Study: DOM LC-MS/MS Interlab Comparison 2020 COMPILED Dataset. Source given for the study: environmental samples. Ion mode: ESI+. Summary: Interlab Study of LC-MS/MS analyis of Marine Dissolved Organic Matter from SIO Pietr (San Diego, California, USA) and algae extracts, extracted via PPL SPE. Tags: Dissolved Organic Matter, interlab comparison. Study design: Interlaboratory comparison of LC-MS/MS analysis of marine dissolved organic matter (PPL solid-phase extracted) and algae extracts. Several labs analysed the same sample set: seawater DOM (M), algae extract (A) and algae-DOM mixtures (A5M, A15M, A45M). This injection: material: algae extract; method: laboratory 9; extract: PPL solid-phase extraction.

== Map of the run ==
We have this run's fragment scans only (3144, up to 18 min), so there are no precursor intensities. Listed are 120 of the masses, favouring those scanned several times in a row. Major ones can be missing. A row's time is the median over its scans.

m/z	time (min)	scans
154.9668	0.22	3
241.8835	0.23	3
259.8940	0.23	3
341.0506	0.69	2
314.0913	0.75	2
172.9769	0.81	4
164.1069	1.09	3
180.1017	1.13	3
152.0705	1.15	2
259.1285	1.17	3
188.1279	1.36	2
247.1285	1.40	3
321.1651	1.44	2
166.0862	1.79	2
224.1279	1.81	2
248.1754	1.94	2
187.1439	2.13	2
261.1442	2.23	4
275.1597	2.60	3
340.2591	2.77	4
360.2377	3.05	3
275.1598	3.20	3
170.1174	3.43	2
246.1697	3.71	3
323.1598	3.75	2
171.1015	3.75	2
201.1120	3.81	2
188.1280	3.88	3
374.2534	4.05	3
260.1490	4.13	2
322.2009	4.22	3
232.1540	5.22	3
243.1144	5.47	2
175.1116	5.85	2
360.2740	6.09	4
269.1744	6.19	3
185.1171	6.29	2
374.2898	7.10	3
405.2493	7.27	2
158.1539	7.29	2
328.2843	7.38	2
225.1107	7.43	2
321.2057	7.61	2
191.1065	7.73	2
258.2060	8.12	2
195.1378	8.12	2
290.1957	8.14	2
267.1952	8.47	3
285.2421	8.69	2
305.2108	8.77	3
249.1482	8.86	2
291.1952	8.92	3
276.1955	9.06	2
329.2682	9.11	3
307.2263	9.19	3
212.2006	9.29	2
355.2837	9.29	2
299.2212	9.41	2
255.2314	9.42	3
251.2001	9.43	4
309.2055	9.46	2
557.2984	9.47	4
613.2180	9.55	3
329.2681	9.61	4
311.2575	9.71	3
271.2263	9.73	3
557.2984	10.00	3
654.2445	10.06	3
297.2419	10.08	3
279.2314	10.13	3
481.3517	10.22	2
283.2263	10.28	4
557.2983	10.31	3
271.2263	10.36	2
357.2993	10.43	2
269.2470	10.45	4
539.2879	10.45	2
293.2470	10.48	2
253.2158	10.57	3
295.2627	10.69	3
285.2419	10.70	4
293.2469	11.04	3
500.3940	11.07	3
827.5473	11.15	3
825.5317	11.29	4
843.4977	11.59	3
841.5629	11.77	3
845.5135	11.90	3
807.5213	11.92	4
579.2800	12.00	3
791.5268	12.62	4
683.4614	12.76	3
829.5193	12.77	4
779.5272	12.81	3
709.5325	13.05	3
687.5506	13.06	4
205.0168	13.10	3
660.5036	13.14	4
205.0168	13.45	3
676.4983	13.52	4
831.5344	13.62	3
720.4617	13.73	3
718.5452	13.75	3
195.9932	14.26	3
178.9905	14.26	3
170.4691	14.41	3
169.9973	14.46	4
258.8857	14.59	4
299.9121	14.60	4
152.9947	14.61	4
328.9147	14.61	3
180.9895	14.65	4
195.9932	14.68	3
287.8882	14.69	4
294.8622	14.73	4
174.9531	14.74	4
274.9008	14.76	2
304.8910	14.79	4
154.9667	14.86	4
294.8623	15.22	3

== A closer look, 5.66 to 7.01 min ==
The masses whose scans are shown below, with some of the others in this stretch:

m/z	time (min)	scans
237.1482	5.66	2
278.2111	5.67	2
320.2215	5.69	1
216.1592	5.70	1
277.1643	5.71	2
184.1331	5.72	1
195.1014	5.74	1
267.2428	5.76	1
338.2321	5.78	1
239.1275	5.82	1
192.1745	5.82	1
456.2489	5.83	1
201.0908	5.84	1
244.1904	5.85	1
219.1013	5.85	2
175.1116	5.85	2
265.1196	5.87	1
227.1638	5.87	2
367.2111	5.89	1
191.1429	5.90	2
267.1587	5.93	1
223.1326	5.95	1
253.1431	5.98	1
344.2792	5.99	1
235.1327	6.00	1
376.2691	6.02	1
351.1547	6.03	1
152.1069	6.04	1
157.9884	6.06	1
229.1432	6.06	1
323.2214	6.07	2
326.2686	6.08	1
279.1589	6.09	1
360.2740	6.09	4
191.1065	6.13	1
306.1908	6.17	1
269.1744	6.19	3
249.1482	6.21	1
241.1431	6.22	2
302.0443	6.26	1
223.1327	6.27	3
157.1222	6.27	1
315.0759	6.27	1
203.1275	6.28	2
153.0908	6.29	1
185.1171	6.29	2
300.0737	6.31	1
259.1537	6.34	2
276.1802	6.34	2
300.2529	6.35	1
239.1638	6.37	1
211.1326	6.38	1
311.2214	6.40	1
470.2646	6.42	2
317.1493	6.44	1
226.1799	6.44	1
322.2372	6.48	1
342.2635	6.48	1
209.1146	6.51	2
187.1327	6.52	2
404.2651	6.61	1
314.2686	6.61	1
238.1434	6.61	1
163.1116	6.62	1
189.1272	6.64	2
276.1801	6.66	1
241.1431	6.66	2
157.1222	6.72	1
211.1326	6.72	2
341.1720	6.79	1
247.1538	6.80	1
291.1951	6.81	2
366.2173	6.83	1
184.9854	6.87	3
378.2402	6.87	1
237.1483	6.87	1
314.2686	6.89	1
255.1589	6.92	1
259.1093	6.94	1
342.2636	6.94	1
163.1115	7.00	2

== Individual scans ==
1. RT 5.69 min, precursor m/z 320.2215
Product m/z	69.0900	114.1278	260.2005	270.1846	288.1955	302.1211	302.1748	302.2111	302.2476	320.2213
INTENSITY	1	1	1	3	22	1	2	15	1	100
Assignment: C19H30NO3+; most likely C19H29NO3 as [M+H]+. No structure assigned. Estimated probability 0.74.
Peak assignments: m/z 114.1278 C7H16N+; m/z 260.2005 C17H26NO+ (C2H4O2 lost); m/z 270.1846 C18H24NO+; m/z 288.1955 C18H26NO2+ (CH4O lost); m/z 302.2111 C19H28NO2+ (H2O lost); m/z 320.2213 C19H30NO3+ precursor

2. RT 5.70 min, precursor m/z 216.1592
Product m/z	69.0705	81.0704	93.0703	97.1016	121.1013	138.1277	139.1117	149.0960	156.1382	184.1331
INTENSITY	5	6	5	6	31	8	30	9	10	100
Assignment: C11H22NO3+; most likely C11H21NO3 as [M+H]+. No structure assigned. Estimated probability 1.00.
Peak assignments: m/z 69.0705 C5H9+ (C6H13NO3 lost); m/z 81.0704 C6H9+ (C5H13NO3 lost); m/z 93.0703 C7H9+; m/z 97.1016 C7H13+ (C4H9NO3 lost); m/z 121.1013 C9H13+; m/z 138.1277 C9H16N+ (C2H6O3 lost); m/z 139.1117 C9H15O+ (C2H7NO2 lost); m/z 149.0960 C10H13O+; m/z 156.1382 C9H18NO+ (C2H4O2 lost); m/z 184.1331 C10H18NO2+ (CH4O lost)

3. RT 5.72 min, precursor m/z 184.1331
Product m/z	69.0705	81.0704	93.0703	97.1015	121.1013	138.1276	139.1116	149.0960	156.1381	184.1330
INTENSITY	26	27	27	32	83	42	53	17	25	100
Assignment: Ion formula C10H18NO2+; adduct and structure open. Estimated probability 1.00.
Peak assignments: m/z 69.0705 C5H9+ (C5H9NO2 lost); m/z 81.0704 C6H9+ (C4H9NO2 lost); m/z 93.0703 C7H9+ (C3H9NO2 lost); m/z 97.1015 C7H13+ (C3H5NO2 lost); m/z 121.1013 C9H13+ (CH5NO2 lost); m/z 138.1276 C9H16N+ (CH2O2 lost); m/z 139.1116 C9H15O+ (CH3NO lost); m/z 149.0960 C10H13O+ (H2O + NH3 lost); m/z 156.1381 C9H18NO+ (CO lost); m/z 184.1330 C10H18NO2+ precursor

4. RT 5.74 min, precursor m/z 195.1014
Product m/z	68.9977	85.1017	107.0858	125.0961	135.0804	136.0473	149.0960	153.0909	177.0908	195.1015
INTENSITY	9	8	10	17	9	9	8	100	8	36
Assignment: Ion formula C11H15O3+; adduct and structure open. Estimated probability 1.00.
Peak assignments: m/z 68.9977 C3HO2+ (C8H14O lost); m/z 107.0858 C8H11+ (C3H4O3 lost); m/z 125.0961 C8H13O+ (C3H2O2 lost); m/z 135.0804 C9H11O+ (C2H4O2 lost); m/z 149.0960 C10H13O+ (CH2O2 lost); m/z 153.0909 C9H13O2+ (C2H2O lost); m/z 177.0908 C11H13O2+ (H2O lost); m/z 195.1015 C11H15O3+ precursor

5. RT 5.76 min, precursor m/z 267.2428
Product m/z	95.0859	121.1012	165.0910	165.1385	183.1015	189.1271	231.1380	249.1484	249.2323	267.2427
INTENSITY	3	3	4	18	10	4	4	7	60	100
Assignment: Formula only (level 4): ion C16H31N2O+; adduct uncertain.
Peak assignments: m/z 95.0859 C7H11+ (C9H20N2O lost); m/z 121.1012 C9H13+ (C7H18N2O lost); m/z 165.1385 C10H17N2+ (C6H14O lost); m/z 249.2323 C16H29N2+ (H2O lost); m/z 267.2427 C16H31N2O+ precursor

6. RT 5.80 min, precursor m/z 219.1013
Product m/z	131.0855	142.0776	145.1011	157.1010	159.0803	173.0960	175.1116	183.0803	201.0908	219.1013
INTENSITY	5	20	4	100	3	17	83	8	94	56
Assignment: C13H15O3+; most likely C13H14O3 as [M+H]+. No structure assigned. Estimated probability 0.71.
Peak assignments: m/z 131.0855 C10H11+ (C3H4O3 lost); m/z 142.0776 C11H10+•; m/z 145.1011 C11H13+ (C2H2O3 lost); m/z 157.1010 C12H13+ (CH2O3 lost); m/z 173.0960 C12H13O+ (CH2O2 lost); m/z 175.1116 C12H15O+ (CO2 lost); m/z 183.0803 C13H11O+ (2 H2O lost); m/z 201.0908 C13H13O2+ (H2O lost); m/z 219.1013 C13H15O3+ precursor

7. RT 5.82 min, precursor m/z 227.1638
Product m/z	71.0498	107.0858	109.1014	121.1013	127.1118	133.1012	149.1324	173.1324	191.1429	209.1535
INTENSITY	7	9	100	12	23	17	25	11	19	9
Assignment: C13H23O3+; most likely C13H22O3 as [M+H]+. No structure assigned. Estimated probability 0.92.
Peak assignments: m/z 71.0498 C4H7O+ (C9H16O2 lost); m/z 107.0858 C8H11+ (C5H12O3 lost); m/z 109.1014 C8H13+ (C5H10O3 lost); m/z 121.1013 C9H13+ (C4H10O3 lost); m/z 127.1118 C8H15O+ (C5H8O2 lost); m/z 133.1012 C10H13+; m/z 149.1324 C11H17+ (C2H6O3 lost); m/z 173.1324 C13H17+ (3 H2O lost); m/z 191.1429 C13H19O+ (2 H2O lost); m/z 209.1535 C13H21O2+ (H2O lost)

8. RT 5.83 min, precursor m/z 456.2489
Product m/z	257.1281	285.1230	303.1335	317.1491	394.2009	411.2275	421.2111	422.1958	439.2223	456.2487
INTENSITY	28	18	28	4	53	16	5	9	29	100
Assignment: Ion formula C25H34N3O5+; adduct and structure open. Estimated probability 0.97.
Peak assignments: m/z 257.1281 C15H17N2O2+ (C10H17NO3 lost); m/z 285.1230 C16H17N2O3+ (C9H17NO2 lost); m/z 303.1335 C16H19N2O4+ (C9H15NO lost); m/z 317.1491 C17H21N2O4+ (C8H13NO lost); m/z 394.2009 C24H28NO4+ (CH6N2O lost); m/z 411.2275 C24H31N2O4+ (CH3NO lost); m/z 439.2223 C25H31N2O5+ (NH3 lost); m/z 456.2487 C25H34N3O5+ precursor

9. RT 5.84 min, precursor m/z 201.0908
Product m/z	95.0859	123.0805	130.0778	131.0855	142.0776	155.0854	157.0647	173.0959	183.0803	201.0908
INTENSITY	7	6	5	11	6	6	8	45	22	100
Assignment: Appears at about the same time as scan 6, and together they fit one molecule, C13H14O3, as [M+H]+ there and [M+H-H2O]+ here. The ion is then C13H13O2+.
Peak assignments: m/z 130.0778 C10H10+•; m/z 131.0855 C10H11+ (C3H2O2 lost); m/z 142.0776 C11H10+•; m/z 155.0854 C12H11+ (CH2O2 lost); m/z 157.0647 C11H9O+ (C2H4O lost); m/z 173.0959 C12H13O+ (CO lost); m/z 183.0803 C13H11O+ (H2O lost); m/z 201.0908 C13H13O2+ precursor

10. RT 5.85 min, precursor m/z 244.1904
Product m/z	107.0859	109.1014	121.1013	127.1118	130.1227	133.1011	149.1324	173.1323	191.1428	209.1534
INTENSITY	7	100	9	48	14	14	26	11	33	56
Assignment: Comes out with scan 7, and together they fit one molecule, C13H22O3, as [M+H]+ there and [M+NH4]+ here. The ion is then C13H26NO3+.
Peak assignments: m/z 107.0859 C8H11+; m/z 109.1014 C8H13+ (C5H13NO3 lost); m/z 121.1013 C9H13+; m/z 127.1118 C8H15O+ (C5H11NO2 lost); m/z 133.1011 C10H13+; m/z 149.1324 C11H17+; m/z 173.1323 C13H17+; m/z 191.1428 C13H19O+ (2 H2O + NH3 lost); m/z 209.1534 C13H21O2+ (H2O + NH3 lost)

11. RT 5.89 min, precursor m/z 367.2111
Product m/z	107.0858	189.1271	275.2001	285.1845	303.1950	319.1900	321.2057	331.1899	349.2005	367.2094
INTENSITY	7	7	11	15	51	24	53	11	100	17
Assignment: C20H31O6+; most likely C20H30O6 as [M+H]+. No structure assigned. Estimated probability 0.91.
Peak assignments: m/z 107.0858 C8H11+; m/z 189.1271 C13H17O+ (C7H14O5 lost); m/z 275.2001 C18H27O2+ (C2H4O4 lost); m/z 285.1845 C19H25O2+; m/z 303.1950 C19H27O3+ (CH2O2 + H2O lost); m/z 319.1900 C19H27O4+ (CH4O2 lost); m/z 321.2057 C19H29O4+ (CH2O2 lost); m/z 331.1899 C20H27O4+ (2 H2O lost); m/z 349.2005 C20H29O5+ (H2O lost); m/z 367.2094 C20H31O6+ precursor

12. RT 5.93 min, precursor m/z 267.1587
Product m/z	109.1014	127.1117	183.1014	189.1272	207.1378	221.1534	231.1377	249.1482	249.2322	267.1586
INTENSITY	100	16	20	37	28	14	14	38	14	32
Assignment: Ion formula C15H23O4+; adduct and structure open. Estimated probability 1.00.
Peak assignments: m/z 109.1014 C8H13+ (C7H10O4 lost); m/z 127.1117 C8H15O+ (C7H8O3 lost); m/z 183.1014 C10H15O3+ (C5H8O lost); m/z 189.1272 C13H17O+ (C2H6O3 lost); m/z 207.1378 C13H19O2+ (C2H4O2 lost); m/z 221.1534 C14H21O2+ (CH2O2 lost); m/z 231.1377 C15H19O2+ (2 H2O lost); m/z 249.1482 C15H21O3+ (H2O lost); m/z 267.1586 C15H23O4+ precursor

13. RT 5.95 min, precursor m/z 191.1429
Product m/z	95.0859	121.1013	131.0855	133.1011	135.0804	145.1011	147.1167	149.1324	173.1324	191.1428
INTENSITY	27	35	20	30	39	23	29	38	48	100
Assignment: Ion formula C13H19O+; adduct and structure open. Estimated probability 1.00.
Peak assignments: m/z 95.0859 C7H11+ (C6H8O lost); m/z 121.1013 C9H13+ (C4H6O lost); m/z 131.0855 C10H11+ (C3H8O lost); m/z 133.1011 C10H13+ (C3H6O lost); m/z 135.0804 C9H11O+ (C4H8 lost); m/z 145.1011 C11H13+ (C2H6O lost); m/z 147.1167 C11H15+ (C2H4O lost); m/z 149.1324 C11H17+ (C2H2O lost); m/z 173.1324 C13H17+ (H2O lost); m/z 191.1428 C13H19O+ precursor

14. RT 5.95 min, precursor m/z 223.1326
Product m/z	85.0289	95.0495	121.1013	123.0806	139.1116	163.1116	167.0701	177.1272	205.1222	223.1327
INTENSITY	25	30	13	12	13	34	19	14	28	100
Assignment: C13H19O3+; most likely C13H18O3 as [M+H]+. No structure assigned. Estimated probability 0.84.
Peak assignments: m/z 85.0289 C4H5O2+ (C9H14O lost); m/z 95.0495 C6H7O+ (C7H12O2 lost); m/z 121.1013 C9H13+ (C4H6O3 lost); m/z 123.0806 C8H11O+ (C5H8O2 lost); m/z 139.1116 C9H15O+ (C4H4O2 lost); m/z 163.1116 C11H15O+ (C2H4O2 lost); m/z 167.0701 C9H11O3+ (C4H8 lost); m/z 177.1272 C12H17O+ (CH2O2 lost); m/z 205.1222 C13H17O2+ (H2O lost); m/z 223.1327 C13H19O3+ precursor

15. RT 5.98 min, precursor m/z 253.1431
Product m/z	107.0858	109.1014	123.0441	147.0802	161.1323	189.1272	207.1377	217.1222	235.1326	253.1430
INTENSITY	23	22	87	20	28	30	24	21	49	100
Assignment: C14H21O4+; most likely C14H20O4 as [M+H]+. No structure assigned. Estimated probability 0.80.
Peak assignments: m/z 107.0858 C8H11+ (C6H10O4 lost); m/z 109.1014 C8H13+ (C6H8O4 lost); m/z 123.0441 C7H7O2+ (C7H14O2 lost); m/z 147.0802 C10H11O+ (C4H10O3 lost); m/z 161.1323 C12H17+ (C2H4O4 lost); m/z 189.1272 C13H17O+ (CH2O2 + H2O lost); m/z 207.1377 C13H19O2+ (CH2O2 lost); m/z 217.1222 C14H17O2+ (2 H2O lost); m/z 235.1326 C14H19O3+ (H2O lost); m/z 253.1430 C14H21O4+ precursor

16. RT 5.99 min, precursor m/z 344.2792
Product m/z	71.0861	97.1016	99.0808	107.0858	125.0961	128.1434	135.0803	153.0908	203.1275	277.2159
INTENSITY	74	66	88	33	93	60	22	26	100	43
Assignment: Ion formula C19H38NO4+; adduct and structure open. Estimated probability 0.97. Class: Fatty Acyls.
Peak assignments: m/z 71.0861 C5H11+; m/z 97.1016 C7H13+; m/z 99.0808 C6H11O+; m/z 107.0858 C8H11+; m/z 125.0961 C8H13O+; m/z 135.0803 C9H11O+; m/z 153.0908 C9H13O2+; m/z 203.1275 C10H19O4+ (C9H19N lost); m/z 277.2159 C18H29O2+

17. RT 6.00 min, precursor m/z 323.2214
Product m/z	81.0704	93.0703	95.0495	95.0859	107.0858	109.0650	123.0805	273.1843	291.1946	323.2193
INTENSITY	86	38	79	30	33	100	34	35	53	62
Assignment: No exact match. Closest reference: FA 18:3;O2 ([M+H-H2O]+ 293.2111), shifted by +30.0106 (+CH2O). Ion formula C19H31O4+. Treat the relationship as a lead only.
Peak assignments: m/z 81.0704 C6H9+; m/z 93.0703 C7H9+; m/z 95.0495 C6H7O+; m/z 95.0859 C7H11+; m/z 107.0858 C8H11+; m/z 109.0650 C7H9O+; m/z 123.0805 C8H11O+; m/z 323.2193 C19H31O4+ precursor

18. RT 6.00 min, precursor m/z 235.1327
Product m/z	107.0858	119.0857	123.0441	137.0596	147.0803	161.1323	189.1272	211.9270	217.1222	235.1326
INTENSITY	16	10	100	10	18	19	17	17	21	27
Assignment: Appears at about the same time as scan 15, and the two masses fit one molecule, C14H20O4, as [M+H]+ there and [M+H-H2O]+ here. So this ion is probably C14H19O3+.
Peak assignments: m/z 107.0858 C8H11+ (C6H8O3 lost); m/z 119.0857 C9H11+ (C5H8O3 lost); m/z 123.0441 C7H7O2+ (C7H12O lost); m/z 137.0596 C8H9O2+ (C6H10O lost); m/z 147.0803 C10H11O+ (C4H8O2 lost); m/z 161.1323 C12H17+ (C2H2O3 lost); m/z 189.1272 C13H17O+ (CH2O2 lost); m/z 217.1222 C14H17O2+ (H2O lost); m/z 235.1326 C14H19O3+ precursor

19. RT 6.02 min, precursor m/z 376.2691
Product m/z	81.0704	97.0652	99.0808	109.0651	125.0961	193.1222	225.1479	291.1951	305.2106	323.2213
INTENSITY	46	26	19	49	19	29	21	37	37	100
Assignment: C19H38NO6+; most likely C19H34O6 as [M+NH4]+. No structure assigned. Estimated probability 0.96.
Peak assignments: m/z 81.0704 C6H9+; m/z 97.0652 C6H9O+; m/z 99.0808 C6H11O+; m/z 109.0651 C7H9O+; m/z 125.0961 C8H13O+; m/z 193.1222 C12H17O2+; m/z 291.1951 C18H27O3+; m/z 305.2106 C19H29O3+; m/z 323.2213 C19H31O4+ (2 H2O + NH3 lost)

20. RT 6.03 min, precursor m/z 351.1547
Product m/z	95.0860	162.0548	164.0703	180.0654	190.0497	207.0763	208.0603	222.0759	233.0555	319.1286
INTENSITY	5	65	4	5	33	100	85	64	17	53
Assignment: Tentative composition C17H23N2O6+. Estimated probability 0.84.
Peak assignments: m/z 95.0860 C7H11+; m/z 162.0548 C9H8NO2+ (C8H15NO4 lost); m/z 164.0703 C9H10NO2+ (C8H13NO4 lost); m/z 180.0654 C9H10NO3+ (C8H13NO3 lost); m/z 190.0497 C10H8NO3+ (C7H15NO3 lost); m/z 207.0763 C10H11N2O3+ (C7H12O3 lost); m/z 208.0603 C10H10NO4+ (C7H13NO2 lost); m/z 222.0759 C11H12NO4+ (C6H11NO2 lost); m/z 233.0555 C11H9N2O4+ (C6H14O2 lost); m/z 319.1286 C16H19N2O5+ (CH4O lost)

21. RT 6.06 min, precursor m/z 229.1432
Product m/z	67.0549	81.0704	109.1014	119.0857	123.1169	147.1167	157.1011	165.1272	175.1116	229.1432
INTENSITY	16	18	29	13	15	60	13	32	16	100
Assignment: C12H20O4, [M+H]+: FA 12:2;O2 or an isomer (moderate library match). Belongs to fatty acid.
Peak assignments: m/z 67.0549 C5H7+ (C7H14O4 lost); m/z 81.0704 C6H9+ (C6H12O4 lost); m/z 109.1014 C8H13+ (C4H8O4 lost); m/z 119.0857 C9H11+; m/z 123.1169 C9H15+ (C3H6O4 lost); m/z 147.1167 C11H15+; m/z 157.1011 C12H13+; m/z 165.1272 C11H17O+ (CH2O2 + H2O lost); m/z 175.1116 C12H15O+ (3 H2O lost); m/z 229.1432 C12H21O4+ precursor

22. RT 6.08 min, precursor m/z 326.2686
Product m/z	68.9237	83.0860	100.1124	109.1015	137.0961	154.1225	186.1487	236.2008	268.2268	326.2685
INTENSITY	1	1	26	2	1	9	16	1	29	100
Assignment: Ion formula C19H36NO3+; adduct and structure open. Estimated probability 0.99.
Peak assignments: m/z 83.0860 C6H11+; m/z 100.1124 C6H14N+; m/z 109.1015 C8H13+; m/z 154.1225 C9H16NO+ (C10H20O2 lost); m/z 186.1487 C10H20NO2+ (C9H16O lost); m/z 236.2008 C15H26NO+ (C4H10O2 lost); m/z 268.2268 C16H30NO2+ (C3H6O lost); m/z 326.2685 C19H36NO3+ precursor

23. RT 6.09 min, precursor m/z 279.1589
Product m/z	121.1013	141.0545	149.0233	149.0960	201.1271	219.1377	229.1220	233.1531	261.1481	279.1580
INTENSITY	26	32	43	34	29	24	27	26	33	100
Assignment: C16H23O4+; most likely C16H22O4 as [M+H]+. No structure assigned. Estimated probability 0.84.
Peak assignments: m/z 121.1013 C9H13+ (C7H10O4 lost); m/z 141.0545 C7H9O3+ (C9H14O lost); m/z 149.0233 C8H5O3+ (C8H18O lost); m/z 149.0960 C10H13O+ (C6H10O3 lost); m/z 201.1271 C14H17O+ (C2H6O3 lost); m/z 219.1377 C14H19O2+ (C2H4O2 lost); m/z 229.1220 C15H17O2+; m/z 233.1531 C15H21O2+ (CH2O2 lost); m/z 261.1481 C16H21O3+ (H2O lost); m/z 279.1580 C16H23O4+ precursor

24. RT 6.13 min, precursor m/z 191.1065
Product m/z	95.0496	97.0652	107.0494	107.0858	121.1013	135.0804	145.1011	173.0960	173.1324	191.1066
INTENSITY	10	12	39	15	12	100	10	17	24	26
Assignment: Ion formula C12H15O2+; adduct and structure open. Estimated probability 0.99.
Peak assignments: m/z 95.0496 C6H7O+ (C6H8O lost); m/z 97.0652 C6H9O+ (C6H6O lost); m/z 107.0494 C7H7O+ (C5H8O lost); m/z 107.0858 C8H11+ (C4H4O2 lost); m/z 121.1013 C9H13+ (C3H2O2 lost); m/z 135.0804 C9H11O+ (C3H4O lost); m/z 145.1011 C11H13+ (CH2O2 lost); m/z 173.0960 C12H13O+ (H2O lost); m/z 191.1066 C12H15O2+ precursor

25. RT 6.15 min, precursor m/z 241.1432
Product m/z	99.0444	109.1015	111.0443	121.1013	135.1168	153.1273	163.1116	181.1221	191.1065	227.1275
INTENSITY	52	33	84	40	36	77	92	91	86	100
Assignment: C13H21O4+; most likely C13H20O4 as [M+H]+. No structure assigned. Estimated probability 0.70.
Structure candidates for C13H20O4 [M+H]+, most likely first: methyl 7-(3-hydroxy-5-oxocyclopenten-1-yl)heptanoate, COC(=O)CCCCCCC1=CC(O)CC1=O, p=0.09; methyl 7-(2,5-dioxocyclopentyl)heptanoate, COC(=O)CCCCCCC1C(=O)CCC1=O, p=0.09; methyl 7-(2-methyl-5-oxo-2H-furan-4-yl)heptanoate, COC(=O)CCCCCCC1=CC(C)OC1=O, p=0.04; methyl 7-(4-hydroxy-5-oxocyclopenten-1-yl)heptanoate, COC(=O)CCCCCCC1=CCC(O)C1=O, p=0.04; other, p=0.74
Peak assignments: m/z 99.0444 C5H7O2+ (C8H14O2 lost); m/z 109.1015 C8H13+ (C5H8O4 lost); m/z 111.0443 C6H7O2+ (C7H14O2 lost); m/z 121.1013 C9H13+ (C4H8O4 lost); m/z 135.1168 C10H15+ (C3H6O4 lost); m/z 153.1273 C10H17O+ (C3H4O3 lost); m/z 163.1116 C11H15O+ (C2H6O3 lost); m/z 181.1221 C11H17O2+ (C2H4O2 lost); m/z 191.1065 C12H15O2+; m/z 227.1275 C12H19O4+ (CH2 lost)

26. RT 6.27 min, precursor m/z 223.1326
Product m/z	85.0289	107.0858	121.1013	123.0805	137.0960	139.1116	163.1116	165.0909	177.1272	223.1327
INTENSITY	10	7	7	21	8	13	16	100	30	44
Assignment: Ion formula C13H19O3+; adduct and structure open. Estimated probability 1.00.
Peak assignments: m/z 85.0289 C4H5O2+ (C9H14O lost); m/z 107.0858 C8H11+ (C5H8O3 lost); m/z 121.1013 C9H13+ (C4H6O3 lost); m/z 123.0805 C8H11O+ (C5H8O2 lost); m/z 137.0960 C9H13O+ (C4H6O2 lost); m/z 139.1116 C9H15O+ (C4H4O2 lost); m/z 163.1116 C11H15O+ (C2H4O2 lost); m/z 165.0909 C10H13O2+ (C3H6O lost); m/z 177.1272 C12H17O+ (CH2O2 lost); m/z 223.1327 C13H19O3+ precursor

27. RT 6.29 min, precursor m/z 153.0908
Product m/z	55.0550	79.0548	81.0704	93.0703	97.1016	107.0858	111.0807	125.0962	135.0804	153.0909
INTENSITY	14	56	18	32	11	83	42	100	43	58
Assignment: Ion formula C9H13O2+; adduct and structure open. Possibly formed in the source. Estimated probability 1.00.
Peak assignments: m/z 55.0550 C4H7+ (C5H6O2 lost); m/z 79.0548 C6H7+ (C3H6O2 lost); m/z 81.0704 C6H9+ (C3H4O2 lost); m/z 93.0703 C7H9+ (C2H4O2 lost); m/z 97.1016 C7H13+ (C2O2 lost); m/z 107.0858 C8H11+ (CH2O2 lost); m/z 111.0807 C7H11O+ (C2H2O lost); m/z 125.0962 C8H13O+ (CO lost); m/z 135.0804 C9H11O+ (H2O lost); m/z 153.0909 C9H13O2+ precursor

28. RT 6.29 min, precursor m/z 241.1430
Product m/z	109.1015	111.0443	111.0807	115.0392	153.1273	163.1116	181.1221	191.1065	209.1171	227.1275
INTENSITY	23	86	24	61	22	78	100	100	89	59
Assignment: C13H21O4+; most likely C13H20O4 as [M+H]+. No structure assigned. Estimated probability 0.71.
Structure candidates for C13H20O4 [M+H]+, most likely first: methyl 7-(3-hydroxy-5-oxocyclopenten-1-yl)heptanoate, COC(=O)CCCCCCC1=CC(O)CC1=O, p=0.09; methyl 7-(2,5-dioxocyclopentyl)heptanoate, COC(=O)CCCCCCC1C(=O)CCC1=O, p=0.09; methyl 7-(2-methyl-5-oxo-2H-furan-4-yl)heptanoate, COC(=O)CCCCCCC1=CC(C)OC1=O, p=0.04; methyl 7-(4-hydroxy-5-oxocyclopenten-1-yl)heptanoate, COC(=O)CCCCCCC1=CCC(O)C1=O, p=0.04; other, p=0.74
Peak assignments: m/z 109.1015 C8H13+ (C5H8O4 lost); m/z 111.0443 C6H7O2+ (C7H14O2 lost); m/z 111.0807 C7H11O+ (C6H10O3 lost); m/z 115.0392 C5H7O3+ (C8H14O lost); m/z 153.1273 C10H17O+ (C3H4O3 lost); m/z 163.1116 C11H15O+ (C2H6O3 lost); m/z 181.1221 C11H17O2+ (C2H4O2 lost); m/z 191.1065 C12H15O2+; m/z 209.1171 C12H17O3+ (CH4O lost); m/z 227.1275 C12H19O4+ (CH2 lost)

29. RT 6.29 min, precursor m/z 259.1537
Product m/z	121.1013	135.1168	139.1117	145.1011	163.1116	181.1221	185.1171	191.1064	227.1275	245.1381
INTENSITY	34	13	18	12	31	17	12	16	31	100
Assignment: C13H23O5+; most likely C13H22O5 as [M+H]+. No structure assigned. Estimated probability 0.96.
Peak assignments: m/z 121.1013 C9H13+ (C4H10O5 lost); m/z 135.1168 C10H15+ (C3H8O5 lost); m/z 139.1117 C9H15O+ (C4H8O4 lost); m/z 145.1011 C11H13+; m/z 163.1116 C11H15O+; m/z 181.1221 C11H17O2+ (C2H6O3 lost); m/z 185.1171 C10H17O3+ (C3H6O2 lost); m/z 191.1064 C12H15O2+; m/z 227.1275 C12H19O4+ (CH4O lost); m/z 245.1381 C12H21O5+ (CH2 lost)

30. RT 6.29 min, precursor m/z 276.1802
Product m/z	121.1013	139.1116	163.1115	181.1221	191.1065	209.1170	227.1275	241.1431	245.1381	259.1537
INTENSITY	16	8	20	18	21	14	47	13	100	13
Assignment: Ion formula C13H26NO5+; adduct and structure open. Estimated probability 1.00.
Peak assignments: m/z 121.1013 C9H13+; m/z 139.1116 C9H15O+ (C4H11NO4 lost); m/z 163.1115 C11H15O+; m/z 181.1221 C11H17O2+; m/z 191.1065 C12H15O2+; m/z 209.1170 C12H17O3+; m/z 227.1275 C12H19O4+; m/z 241.1431 C13H21O4+ (H2O + NH3 lost); m/z 245.1381 C12H21O5+ (CH5N lost); m/z 259.1537 C13H23O5+ (NH3 lost)

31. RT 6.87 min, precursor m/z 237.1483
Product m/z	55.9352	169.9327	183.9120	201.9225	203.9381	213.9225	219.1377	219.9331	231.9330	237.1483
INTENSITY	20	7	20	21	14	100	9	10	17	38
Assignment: Ion formula C14H21O3+; adduct and structure open. A better scan would help confirm this. Much of the strong signal is not assigned to this ion.

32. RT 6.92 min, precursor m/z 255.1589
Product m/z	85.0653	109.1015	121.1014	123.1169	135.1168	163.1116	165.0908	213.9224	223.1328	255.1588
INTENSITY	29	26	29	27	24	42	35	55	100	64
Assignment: C14H23O4+; most likely C14H22O4 as [M+H]+. No structure assigned. Estimated probability 0.89.
Peak assignments: m/z 85.0653 C5H9O+ (C9H14O3 lost); m/z 109.1015 C8H13+ (C6H10O4 lost); m/z 121.1014 C9H13+ (C5H10O4 lost); m/z 123.1169 C9H15+ (C5H8O4 lost); m/z 135.1168 C10H15+ (C4H8O4 lost); m/z 163.1116 C11H15O+ (C3H8O3 lost); m/z 165.0908 C10H13O2+ (C4H10O2 lost); m/z 223.1328 C13H19O3+ (CH4O lost); m/z 255.1588 C14H23O4+ precursor

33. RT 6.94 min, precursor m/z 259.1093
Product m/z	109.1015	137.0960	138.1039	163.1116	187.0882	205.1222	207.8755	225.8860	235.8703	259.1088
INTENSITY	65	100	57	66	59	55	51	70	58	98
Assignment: Tentative composition C13H20ClO3+. Estimated probability 0.59.
Peak assignments: m/z 109.1015 C8H13+ (C5H7ClO3 lost); m/z 137.0960 C9H13O+ (C4H7ClO2 lost); m/z 163.1116 C11H15O+ (C2H5ClO2 lost); m/z 187.0882 C10H16ClO+ (C3H4O2 lost); m/z 205.1222 C13H17O2+; m/z 259.1088 C13H20ClO3+ precursor

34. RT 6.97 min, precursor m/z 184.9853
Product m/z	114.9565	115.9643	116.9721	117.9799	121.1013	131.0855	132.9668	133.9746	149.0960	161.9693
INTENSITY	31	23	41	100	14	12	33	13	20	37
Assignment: Reads as inorganic or metal-containing ion. Estimated probability 0.80.

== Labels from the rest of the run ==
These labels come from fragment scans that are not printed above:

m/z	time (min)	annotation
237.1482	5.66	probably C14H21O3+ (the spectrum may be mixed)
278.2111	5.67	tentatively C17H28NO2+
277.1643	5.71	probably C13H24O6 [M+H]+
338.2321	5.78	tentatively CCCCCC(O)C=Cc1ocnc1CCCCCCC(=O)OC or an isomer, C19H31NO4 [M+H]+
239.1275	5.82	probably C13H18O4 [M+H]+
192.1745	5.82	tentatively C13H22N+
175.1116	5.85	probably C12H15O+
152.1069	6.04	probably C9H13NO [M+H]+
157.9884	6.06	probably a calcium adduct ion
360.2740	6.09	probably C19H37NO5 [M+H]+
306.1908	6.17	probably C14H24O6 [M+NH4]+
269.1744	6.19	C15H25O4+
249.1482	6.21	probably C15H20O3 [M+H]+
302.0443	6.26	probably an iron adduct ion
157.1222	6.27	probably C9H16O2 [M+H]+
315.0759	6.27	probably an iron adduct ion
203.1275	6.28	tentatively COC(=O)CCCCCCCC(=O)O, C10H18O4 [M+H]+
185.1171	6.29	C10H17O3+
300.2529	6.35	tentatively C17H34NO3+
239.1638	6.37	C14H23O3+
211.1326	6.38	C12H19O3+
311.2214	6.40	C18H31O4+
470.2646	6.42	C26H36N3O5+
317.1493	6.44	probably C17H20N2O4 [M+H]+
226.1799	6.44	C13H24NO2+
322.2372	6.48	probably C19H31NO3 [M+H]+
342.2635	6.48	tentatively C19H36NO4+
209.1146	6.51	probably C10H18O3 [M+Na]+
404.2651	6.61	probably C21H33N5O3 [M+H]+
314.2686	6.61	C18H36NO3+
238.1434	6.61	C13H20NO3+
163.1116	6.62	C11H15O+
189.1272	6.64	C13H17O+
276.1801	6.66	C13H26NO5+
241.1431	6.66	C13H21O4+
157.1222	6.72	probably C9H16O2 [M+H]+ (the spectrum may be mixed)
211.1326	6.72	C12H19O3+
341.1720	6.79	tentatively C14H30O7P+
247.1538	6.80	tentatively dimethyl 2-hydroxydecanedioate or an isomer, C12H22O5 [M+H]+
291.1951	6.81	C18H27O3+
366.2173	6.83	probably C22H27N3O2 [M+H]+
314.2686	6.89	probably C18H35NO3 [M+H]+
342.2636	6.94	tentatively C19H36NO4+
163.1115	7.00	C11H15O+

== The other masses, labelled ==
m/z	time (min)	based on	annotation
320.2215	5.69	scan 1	probably C19H29NO3 [M+H]+
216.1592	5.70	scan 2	probably C11H21NO3 [M+H]+
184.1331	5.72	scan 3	C10H18NO2+
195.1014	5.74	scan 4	C11H15O3+
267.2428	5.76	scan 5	C16H31N2O+
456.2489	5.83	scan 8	C25H34N3O5+
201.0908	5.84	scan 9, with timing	probably [M+H-H2O]+ of the molecule that gives 219.1013 (C13H14O3)
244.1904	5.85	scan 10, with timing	probably [M+NH4]+ of the molecule that gives 227.1638 (C13H22O3)
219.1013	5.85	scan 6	probably C13H14O3 [M+H]+
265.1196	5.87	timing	probably [M+K]+ of the molecule that gives 227.1638 (C13H22O3)
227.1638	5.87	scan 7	probably C13H22O3 [M+H]+
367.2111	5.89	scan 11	probably C20H30O6 [M+H]+
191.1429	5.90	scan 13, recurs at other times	C13H19O+ (perhaps background, or a peak's tail)
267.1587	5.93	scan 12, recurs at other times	C15H23O4+ (perhaps background, or a peak's tail)
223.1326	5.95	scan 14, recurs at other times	probably C13H18O3 [M+H]+ (perhaps background, or a peak's tail)
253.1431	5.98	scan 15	probably C14H20O4 [M+H]+
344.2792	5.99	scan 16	C19H38NO4+
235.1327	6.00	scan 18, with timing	probably [M+H-H2O]+ of the molecule that gives 253.1431 (C14H20O4)
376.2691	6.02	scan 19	probably C19H34O6 [M+NH4]+
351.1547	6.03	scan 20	tentatively C17H23N2O6+
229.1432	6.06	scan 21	tentatively FA 12:2;O2 or an isomer, C12H20O4 [M+H]+
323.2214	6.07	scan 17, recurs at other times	C19H31O4+ (perhaps background, or a peak's tail)
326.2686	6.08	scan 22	C19H36NO3+
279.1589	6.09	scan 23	probably C16H22O4 [M+H]+
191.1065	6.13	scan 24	C12H15O2+
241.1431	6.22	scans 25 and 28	probably C13H20O4 [M+H]+
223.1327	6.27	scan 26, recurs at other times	C13H19O3+ (perhaps background, or a peak's tail)
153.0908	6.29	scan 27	C9H13O2+
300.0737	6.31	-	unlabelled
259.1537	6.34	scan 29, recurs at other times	probably C13H22O5 [M+H]+ (perhaps background, or a peak's tail)
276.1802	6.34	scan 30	C13H26NO5+
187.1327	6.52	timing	probably [M+H]+ of the molecule that gives 209.1146 (C10H18O3)
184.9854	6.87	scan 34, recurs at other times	probably an inorganic or metal-containing ion (perhaps background, or a peak's tail)
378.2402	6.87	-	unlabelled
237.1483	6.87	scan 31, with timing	probably [M+H-H2O]+ of the molecule that gives 255.1589 (C14H22O4)
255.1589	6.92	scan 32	probably C14H22O4 [M+H]+
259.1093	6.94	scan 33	tentatively C13H20ClO3+

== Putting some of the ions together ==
- At 5.85 min, 2 masses probably come from one molecule, C13H14O3: 219.1013 [M+H]+ and 201.0908 [M+H-H2O]+.
- At 5.87 min, 3 masses probably come from one molecule, C13H22O3: 227.1638 [M+H]+, 244.1904 [M+NH4]+ and 265.1196 [M+K]+.
- At 5.98 min, 2 masses probably come from one molecule, C14H20O4: 253.1431 [M+H]+ and 235.1327 [M+H-H2O]+.
- At 6.51 min, 2 masses probably come from one molecule, C10H18O3: 209.1146 [M+Na]+ and 187.1327 [M+H]+.
- At 6.92 min, 2 masses probably come from one molecule, C14H22O4: 255.1589 [M+H]+ and 237.1483 [M+H-H2O]+.